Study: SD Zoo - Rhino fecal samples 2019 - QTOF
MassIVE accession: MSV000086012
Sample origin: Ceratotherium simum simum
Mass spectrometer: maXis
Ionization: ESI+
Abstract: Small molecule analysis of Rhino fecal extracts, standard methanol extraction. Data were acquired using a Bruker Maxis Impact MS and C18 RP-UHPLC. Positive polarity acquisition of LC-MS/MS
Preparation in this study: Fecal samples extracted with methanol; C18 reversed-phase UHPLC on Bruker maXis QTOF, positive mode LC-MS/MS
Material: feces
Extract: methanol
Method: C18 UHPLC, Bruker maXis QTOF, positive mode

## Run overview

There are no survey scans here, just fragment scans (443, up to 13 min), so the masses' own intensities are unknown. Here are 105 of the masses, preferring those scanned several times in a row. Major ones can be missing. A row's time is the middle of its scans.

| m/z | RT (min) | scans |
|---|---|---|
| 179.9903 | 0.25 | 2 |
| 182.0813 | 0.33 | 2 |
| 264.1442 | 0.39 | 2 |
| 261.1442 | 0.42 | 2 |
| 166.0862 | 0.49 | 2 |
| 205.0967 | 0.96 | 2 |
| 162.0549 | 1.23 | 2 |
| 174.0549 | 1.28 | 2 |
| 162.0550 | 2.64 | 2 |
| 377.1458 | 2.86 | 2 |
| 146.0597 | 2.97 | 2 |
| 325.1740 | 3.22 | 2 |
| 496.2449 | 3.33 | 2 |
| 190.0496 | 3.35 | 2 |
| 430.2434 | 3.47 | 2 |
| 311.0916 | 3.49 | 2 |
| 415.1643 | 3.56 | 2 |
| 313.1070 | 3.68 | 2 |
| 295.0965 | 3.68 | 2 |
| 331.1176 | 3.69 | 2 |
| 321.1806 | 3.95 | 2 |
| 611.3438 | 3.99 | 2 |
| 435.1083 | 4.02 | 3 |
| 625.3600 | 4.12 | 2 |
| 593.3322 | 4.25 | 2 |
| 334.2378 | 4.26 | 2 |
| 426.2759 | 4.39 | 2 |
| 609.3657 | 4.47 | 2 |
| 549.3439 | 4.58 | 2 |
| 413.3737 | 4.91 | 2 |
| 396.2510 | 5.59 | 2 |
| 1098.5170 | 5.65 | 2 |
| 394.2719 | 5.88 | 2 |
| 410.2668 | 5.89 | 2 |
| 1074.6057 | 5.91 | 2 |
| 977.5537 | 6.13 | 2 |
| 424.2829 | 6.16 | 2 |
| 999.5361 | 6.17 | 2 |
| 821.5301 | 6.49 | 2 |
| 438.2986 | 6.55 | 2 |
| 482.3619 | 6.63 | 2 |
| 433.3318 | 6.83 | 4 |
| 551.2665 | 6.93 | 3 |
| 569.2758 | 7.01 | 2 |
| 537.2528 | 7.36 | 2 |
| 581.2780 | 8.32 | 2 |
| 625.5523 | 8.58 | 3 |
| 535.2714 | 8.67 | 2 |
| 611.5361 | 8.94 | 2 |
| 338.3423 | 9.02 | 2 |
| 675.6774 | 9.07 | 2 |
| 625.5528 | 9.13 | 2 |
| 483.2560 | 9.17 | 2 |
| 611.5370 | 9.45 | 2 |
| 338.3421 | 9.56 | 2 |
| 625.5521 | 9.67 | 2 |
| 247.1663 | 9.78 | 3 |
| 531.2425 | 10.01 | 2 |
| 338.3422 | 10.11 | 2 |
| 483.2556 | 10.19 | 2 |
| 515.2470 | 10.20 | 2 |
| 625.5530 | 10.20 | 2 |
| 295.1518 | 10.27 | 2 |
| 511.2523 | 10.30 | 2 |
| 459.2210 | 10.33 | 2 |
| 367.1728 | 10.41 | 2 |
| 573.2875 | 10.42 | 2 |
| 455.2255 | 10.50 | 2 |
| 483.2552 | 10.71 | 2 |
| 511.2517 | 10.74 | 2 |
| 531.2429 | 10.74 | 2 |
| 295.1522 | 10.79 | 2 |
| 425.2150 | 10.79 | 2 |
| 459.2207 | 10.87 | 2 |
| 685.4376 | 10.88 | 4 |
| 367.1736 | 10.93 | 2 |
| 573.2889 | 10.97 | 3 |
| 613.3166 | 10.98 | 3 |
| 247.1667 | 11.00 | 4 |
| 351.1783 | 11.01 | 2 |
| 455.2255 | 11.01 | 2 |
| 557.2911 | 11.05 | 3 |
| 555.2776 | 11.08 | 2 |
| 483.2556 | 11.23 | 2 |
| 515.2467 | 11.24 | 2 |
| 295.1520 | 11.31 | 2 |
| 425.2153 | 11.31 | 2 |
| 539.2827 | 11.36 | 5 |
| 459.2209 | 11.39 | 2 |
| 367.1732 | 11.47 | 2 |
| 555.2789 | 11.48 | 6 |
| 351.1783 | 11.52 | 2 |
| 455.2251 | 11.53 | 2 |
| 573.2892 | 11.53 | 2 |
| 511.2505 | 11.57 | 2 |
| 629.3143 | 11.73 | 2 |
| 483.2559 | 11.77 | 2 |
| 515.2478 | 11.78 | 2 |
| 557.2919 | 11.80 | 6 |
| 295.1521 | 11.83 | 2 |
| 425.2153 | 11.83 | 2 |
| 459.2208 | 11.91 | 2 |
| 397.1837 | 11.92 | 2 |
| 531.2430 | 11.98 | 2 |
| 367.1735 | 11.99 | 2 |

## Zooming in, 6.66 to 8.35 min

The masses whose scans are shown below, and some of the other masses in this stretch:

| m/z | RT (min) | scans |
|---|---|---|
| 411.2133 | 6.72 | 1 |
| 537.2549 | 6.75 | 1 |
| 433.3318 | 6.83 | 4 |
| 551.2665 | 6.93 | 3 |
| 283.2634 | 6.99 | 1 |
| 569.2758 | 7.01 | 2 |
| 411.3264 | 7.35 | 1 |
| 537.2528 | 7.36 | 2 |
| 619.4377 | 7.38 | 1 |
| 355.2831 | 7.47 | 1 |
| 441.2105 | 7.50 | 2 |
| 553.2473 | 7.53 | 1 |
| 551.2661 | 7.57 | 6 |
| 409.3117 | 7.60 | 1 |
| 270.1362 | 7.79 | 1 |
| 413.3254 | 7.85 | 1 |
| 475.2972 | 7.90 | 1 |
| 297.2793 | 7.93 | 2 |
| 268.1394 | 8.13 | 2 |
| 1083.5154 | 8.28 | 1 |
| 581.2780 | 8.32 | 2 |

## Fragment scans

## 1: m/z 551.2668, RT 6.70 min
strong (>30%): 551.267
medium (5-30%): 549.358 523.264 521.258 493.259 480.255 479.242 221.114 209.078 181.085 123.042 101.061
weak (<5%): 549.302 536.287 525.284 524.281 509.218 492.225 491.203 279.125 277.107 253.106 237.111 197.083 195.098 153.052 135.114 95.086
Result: Precursor loses CH2O to 521.258, C3H6 to 509.218. Low-mass fragments fit 101.061 C5H9O2+, 95.086 C7H11+.

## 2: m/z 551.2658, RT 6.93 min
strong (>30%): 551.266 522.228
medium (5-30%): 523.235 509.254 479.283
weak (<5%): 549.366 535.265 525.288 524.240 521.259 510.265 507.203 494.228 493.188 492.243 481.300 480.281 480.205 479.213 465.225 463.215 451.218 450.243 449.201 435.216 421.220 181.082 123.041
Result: Likely formula C33H34N4O4 ([M+H]+, ion C33H35N4O4+).
Chance of each structure for C33H34N4O4 [M+H]+: CCCC1=C(C)c2cc3nc(cc4[nH]c(cc5[nH]c6c(c1n2)C(=O)OC(=O)c6c5C)C(CC)C4C)C(C(C)=O)=C3C, p=0.20 | CCC1=C(C)C2=NC1=CC1=NC3=C(C(=O)OC(=O)C3=C1C)C1=NC(=CC3=NC(=C2)C(CC)=C3C)C(C)C1CCCO (in silico), p=0.05 | none of these, p=0.75
Peak formulas, by exact mass: m/z 435.216 C28H27N4O+ | m/z 450.243 C31H32NO2+ | m/z 463.215 C29H27N4O2+ loss of C4H8O2 | m/z 479.283 C31H35N4O+ loss of C2O3 | m/z 493.188 C29H25N4O4+ loss of C4H10 | m/z 509.254 C31H33N4O3+ loss of C2H2O | m/z 522.228 C31H30N4O4+• | m/z 523.235 C31H31N4O4+ loss of C2H4 | m/z 551.266 C33H35N4O4+ (precursor)

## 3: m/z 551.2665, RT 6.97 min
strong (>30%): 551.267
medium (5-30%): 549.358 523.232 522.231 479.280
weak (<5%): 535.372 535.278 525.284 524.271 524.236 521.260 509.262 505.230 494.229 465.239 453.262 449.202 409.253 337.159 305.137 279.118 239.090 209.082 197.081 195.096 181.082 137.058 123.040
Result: Ion formula probably C33H35N4O4+. This scan alone may not settle the call.

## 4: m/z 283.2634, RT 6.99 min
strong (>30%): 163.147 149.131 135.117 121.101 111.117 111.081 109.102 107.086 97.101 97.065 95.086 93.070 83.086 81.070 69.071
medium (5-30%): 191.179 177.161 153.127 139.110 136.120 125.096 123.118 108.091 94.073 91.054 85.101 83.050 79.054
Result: Likely formula C18H34O2 ([M+H]+, ion C18H35O2+).
Peak formulas, by exact mass: m/z 69.071 C5H9+ | m/z 79.054 C6H7+ | m/z 81.070 C6H9+ | m/z 83.086 C6H11+ | m/z 85.101 C6H13+ | m/z 91.054 C7H7+ | m/z 93.070 C7H9+ | m/z 95.086 C7H11+ | m/z 97.065 C6H9O+ | m/z 97.101 C7H13+ | m/z 107.086 C8H11+ | m/z 109.102 C8H13+ | m/z 111.081 C7H11O+ | m/z 111.117 C8H15+ | m/z 121.101 C9H13+ | m/z 125.096 C8H13O+ | m/z 135.117 C10H15+ | m/z 153.127 C10H17O+

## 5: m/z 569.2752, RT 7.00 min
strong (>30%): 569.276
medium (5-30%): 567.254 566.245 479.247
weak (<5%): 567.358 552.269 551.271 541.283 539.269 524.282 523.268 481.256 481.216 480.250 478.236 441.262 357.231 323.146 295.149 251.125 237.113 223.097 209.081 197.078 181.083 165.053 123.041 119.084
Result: Ion formula probably C33H37N4O5+. This scan alone may not settle the call.

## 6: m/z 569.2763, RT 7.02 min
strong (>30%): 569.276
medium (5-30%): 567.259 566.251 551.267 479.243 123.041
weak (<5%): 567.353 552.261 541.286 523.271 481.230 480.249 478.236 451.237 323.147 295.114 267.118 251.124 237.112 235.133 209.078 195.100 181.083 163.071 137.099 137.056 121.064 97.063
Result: Ion formula probably C33H37N4O5+.

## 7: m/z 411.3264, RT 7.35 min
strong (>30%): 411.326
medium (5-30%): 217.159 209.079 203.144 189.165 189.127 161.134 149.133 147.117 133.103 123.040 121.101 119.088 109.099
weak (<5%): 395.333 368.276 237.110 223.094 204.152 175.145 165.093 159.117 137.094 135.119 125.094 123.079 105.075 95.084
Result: Ion formula probably C28H43O2+.

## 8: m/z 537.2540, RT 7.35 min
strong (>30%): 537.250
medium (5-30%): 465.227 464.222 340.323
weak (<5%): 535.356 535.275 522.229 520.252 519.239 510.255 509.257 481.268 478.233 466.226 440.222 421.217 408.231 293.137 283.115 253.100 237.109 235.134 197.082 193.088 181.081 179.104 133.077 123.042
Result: Precursor loses CO to 509.257.

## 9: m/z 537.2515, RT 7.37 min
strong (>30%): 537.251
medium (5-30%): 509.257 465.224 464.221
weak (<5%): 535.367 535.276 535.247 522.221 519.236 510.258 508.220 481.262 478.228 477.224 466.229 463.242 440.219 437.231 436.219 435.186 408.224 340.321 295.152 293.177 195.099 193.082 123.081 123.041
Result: Likely formula C32H32N4O4 ([M+H]+, ion C32H33N4O4+).
Chance of each structure for C32H32N4O4 [M+H]+: C=Cc1c(C)c2cc3nc(cc4[nH]c(cc5nc(cc1[nH]2)C(C)=C5CC)c(C)c4C(=O)O)C(CCC(=O)O)=C3C, p=0.10 | CCC1=C(C)C2=CC3=NC(=CC4=NC(=CC5=NC(=CC1=N2)C(C)=C5)C(C)=C4CCC(=O)O)C(CCC(=O)O)=C3C, p=0.06 | none of these, p=0.84
Peak formulas, by exact mass: m/z 123.081 C8H11O+ | m/z 293.177 C18H21N4+ | m/z 440.219 C29H30NO3+ loss of C3H3N3O | m/z 464.221 C31H30NO3+ loss of CH3N3O | m/z 481.262 C30H33N4O2+ loss of C2O2 | m/z 508.220 C31H30N3O4+ loss of CH3N | m/z 509.257 C31H33N4O3+ loss of CO | m/z 519.236 C32H31N4O3+ loss of H2O | m/z 537.251 C32H33N4O4+ (precursor)

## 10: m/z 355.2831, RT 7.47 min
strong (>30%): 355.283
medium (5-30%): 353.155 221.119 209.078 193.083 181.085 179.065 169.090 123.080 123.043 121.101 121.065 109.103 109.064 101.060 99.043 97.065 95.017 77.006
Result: The ion is C21H39O4+. This scan alone may not settle the call.

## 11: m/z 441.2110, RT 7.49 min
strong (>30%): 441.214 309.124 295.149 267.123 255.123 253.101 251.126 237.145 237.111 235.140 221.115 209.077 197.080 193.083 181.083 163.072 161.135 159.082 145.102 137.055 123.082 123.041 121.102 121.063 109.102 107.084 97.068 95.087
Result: Ion formula probably C22H33O9+. This scan alone may not settle the call. Some main peaks are unassigned, so the spectrum may be mixed.

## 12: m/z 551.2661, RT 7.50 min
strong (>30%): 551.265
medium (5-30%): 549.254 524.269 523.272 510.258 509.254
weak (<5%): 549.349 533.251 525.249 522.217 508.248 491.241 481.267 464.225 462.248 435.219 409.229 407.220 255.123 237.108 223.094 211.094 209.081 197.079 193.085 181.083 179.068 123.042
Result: Ion formula probably C33H35N4O4+.
Chance of each structure for C33H36N4O5 [M+H-H2O]+: C=CC1C2=Cc3[nH]c(c(CCC(=O)O)c3C)C=c3[nH]c(c(C)c3CCC(=O)O)=Cc3[nH]c(c(=CO)c3C)=CC(=C1C)N2, p=0.12 | none of these, p=0.88
Peak formulas, by exact mass: m/z 211.094 C9H13N3O3+• | m/z 223.094 C10H13N3O3+• | m/z 409.229 C28H29N2O+ | m/z 435.219 C28H27N4O+ | m/z 464.225 C31H30NO3+ loss of C2H5N3O | m/z 509.254 C31H33N4O3+ loss of C2H2O | m/z 523.272 C32H35N4O3+ loss of CO | m/z 525.249 C31H33N4O4+ loss of C2H2 | m/z 533.251 C33H33N4O3+ loss of H2O | m/z 551.265 C33H35N4O4+ (precursor)

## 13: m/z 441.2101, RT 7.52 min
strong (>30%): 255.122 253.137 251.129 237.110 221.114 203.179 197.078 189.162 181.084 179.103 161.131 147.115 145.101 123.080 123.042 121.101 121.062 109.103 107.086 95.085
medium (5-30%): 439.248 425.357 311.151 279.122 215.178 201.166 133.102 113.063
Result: Likely formula C20H34O9 ([M+Na]+, ion C20H34NaO9+). This scan alone may not settle the call.
Peak formulas, by exact mass: m/z 95.085 C7H11+ | m/z 107.086 C8H11+ | m/z 121.062 C6H10NaO+ | m/z 121.101 C9H13+ | m/z 123.080 C8H11O+ | m/z 145.101 C11H13+ | m/z 203.179 C15H23+ | m/z 221.114 C11H18NaO3+

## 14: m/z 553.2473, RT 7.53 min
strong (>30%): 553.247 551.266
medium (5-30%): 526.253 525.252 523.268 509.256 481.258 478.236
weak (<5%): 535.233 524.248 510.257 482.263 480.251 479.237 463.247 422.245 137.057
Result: Ion formula probably C32H33N4O5+. This scan alone may not settle the call.

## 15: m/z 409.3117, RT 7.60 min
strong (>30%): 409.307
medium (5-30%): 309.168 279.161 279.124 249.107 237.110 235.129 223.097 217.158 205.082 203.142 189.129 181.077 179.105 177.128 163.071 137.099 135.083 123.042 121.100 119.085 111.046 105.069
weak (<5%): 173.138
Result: The ion is C28H41O2+. This scan alone may not settle the call.

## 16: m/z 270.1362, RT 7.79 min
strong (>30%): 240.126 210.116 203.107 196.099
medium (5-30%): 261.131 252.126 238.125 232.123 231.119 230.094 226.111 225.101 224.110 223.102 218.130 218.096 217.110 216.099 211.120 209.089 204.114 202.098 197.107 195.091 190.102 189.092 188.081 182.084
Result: Precursor loses H2O to 252.126, CH2O to 240.126.

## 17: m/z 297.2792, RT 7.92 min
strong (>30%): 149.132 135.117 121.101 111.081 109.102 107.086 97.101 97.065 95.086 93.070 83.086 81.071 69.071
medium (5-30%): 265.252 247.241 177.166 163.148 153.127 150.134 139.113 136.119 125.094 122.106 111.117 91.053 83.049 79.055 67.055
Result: Likely formula C19H36O2 ([M+H]+, ion C19H37O2+).
Peak formulas, by exact mass: m/z 67.055 C5H7+ | m/z 79.055 C6H7+ | m/z 81.071 C6H9+ | m/z 83.049 C5H7O+ | m/z 83.086 C6H11+ | m/z 91.053 C7H7+ | m/z 93.070 C7H9+ | m/z 95.086 C7H11+ | m/z 97.065 C6H9O+ | m/z 97.101 C7H13+ | m/z 107.086 C8H11+ | m/z 109.102 C8H13+ | m/z 111.081 C7H11O+ | m/z 111.117 C8H15+ | m/z 121.101 C9H13+ | m/z 135.117 C10H15+ | m/z 139.113 C9H15O+ | m/z 149.132 C11H17+ | m/z 153.127 C10H17O+ | m/z 163.148 C12H19+ | m/z 247.241 C18H31+ | m/z 265.252 C18H33O+ loss of CH4O

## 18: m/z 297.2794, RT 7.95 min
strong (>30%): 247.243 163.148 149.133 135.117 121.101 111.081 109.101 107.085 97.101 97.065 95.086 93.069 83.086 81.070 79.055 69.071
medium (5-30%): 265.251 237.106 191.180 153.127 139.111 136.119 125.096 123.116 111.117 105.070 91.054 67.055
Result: Likely formula C19H36O2 ([M+H]+, ion C19H37O2+). Likely class: Fatty Acyls.
Peak formulas, by exact mass: m/z 67.055 C5H7+ | m/z 69.071 C5H9+ | m/z 79.055 C6H7+ | m/z 81.070 C6H9+ | m/z 83.086 C6H11+ | m/z 91.054 C7H7+ | m/z 93.069 C7H9+ | m/z 95.086 C7H11+ | m/z 97.065 C6H9O+ | m/z 97.101 C7H13+ | m/z 105.070 C8H9+ | m/z 107.085 C8H11+ | m/z 109.101 C8H13+ | m/z 111.081 C7H11O+ | m/z 111.117 C8H15+ | m/z 121.101 C9H13+ | m/z 123.116 C9H15+ | m/z 125.096 C8H13O+ | m/z 135.117 C10H15+ | m/z 139.111 C9H15O+ | m/z 149.133 C11H17+ | m/z 153.127 C10H17O+ | m/z 163.148 C12H19+ | m/z 247.243 C18H31+ | m/z 265.251 C18H33O+ loss of CH4O

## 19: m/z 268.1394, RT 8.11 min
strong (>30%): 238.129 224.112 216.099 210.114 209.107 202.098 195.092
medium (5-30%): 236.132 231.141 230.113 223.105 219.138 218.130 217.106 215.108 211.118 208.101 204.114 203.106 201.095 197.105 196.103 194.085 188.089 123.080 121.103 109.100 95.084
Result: Precursor loses CH2O to 238.129. Low-mass fragments fit 109.100 C8H13+.

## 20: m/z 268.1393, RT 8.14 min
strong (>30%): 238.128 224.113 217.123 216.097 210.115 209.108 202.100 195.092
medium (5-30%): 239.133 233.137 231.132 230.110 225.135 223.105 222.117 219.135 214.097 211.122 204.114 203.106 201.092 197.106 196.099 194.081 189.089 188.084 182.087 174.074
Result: Precursor loses CH2O to 238.128.

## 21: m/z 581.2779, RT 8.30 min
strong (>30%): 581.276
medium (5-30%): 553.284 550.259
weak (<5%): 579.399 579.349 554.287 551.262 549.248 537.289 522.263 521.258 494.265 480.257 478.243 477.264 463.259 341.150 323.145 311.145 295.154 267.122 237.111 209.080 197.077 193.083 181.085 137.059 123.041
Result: Precursor loses CO to 553.284, CO2 to 537.289, C2H4O2 to 521.258.

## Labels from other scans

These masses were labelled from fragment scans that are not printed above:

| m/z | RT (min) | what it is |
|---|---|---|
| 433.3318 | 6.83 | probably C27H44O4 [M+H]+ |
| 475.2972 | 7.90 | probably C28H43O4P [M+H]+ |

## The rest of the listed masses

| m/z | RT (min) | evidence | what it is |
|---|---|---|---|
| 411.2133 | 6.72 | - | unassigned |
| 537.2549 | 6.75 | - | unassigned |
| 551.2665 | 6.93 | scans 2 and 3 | probably C33H34N4O4 [M+H]+ |
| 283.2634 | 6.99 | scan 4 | probably C18H34O2 [M+H]+ |
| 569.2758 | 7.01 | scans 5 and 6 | tentatively C33H37N4O5+ |
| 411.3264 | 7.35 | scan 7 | tentatively C28H43O2+ |
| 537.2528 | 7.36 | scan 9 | probably C32H32N4O4 [M+H]+ |
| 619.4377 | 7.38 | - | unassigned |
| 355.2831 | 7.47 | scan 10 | probably C21H39O4+ |
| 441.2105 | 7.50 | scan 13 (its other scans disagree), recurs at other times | probably C20H34O9 [M+Na]+ (perhaps background, or a peak's tail) |
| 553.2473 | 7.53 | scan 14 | tentatively C32H33N4O5+ |
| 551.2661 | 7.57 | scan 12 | tentatively C33H35N4O4+ |
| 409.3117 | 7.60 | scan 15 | probably C28H41O2+ |
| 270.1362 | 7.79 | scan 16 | unassigned |
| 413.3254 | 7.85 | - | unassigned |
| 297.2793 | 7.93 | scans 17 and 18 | probably C19H36O2 [M+H]+ |
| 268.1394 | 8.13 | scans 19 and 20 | unassigned |
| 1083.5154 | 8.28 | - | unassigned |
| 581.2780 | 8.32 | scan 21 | unassigned |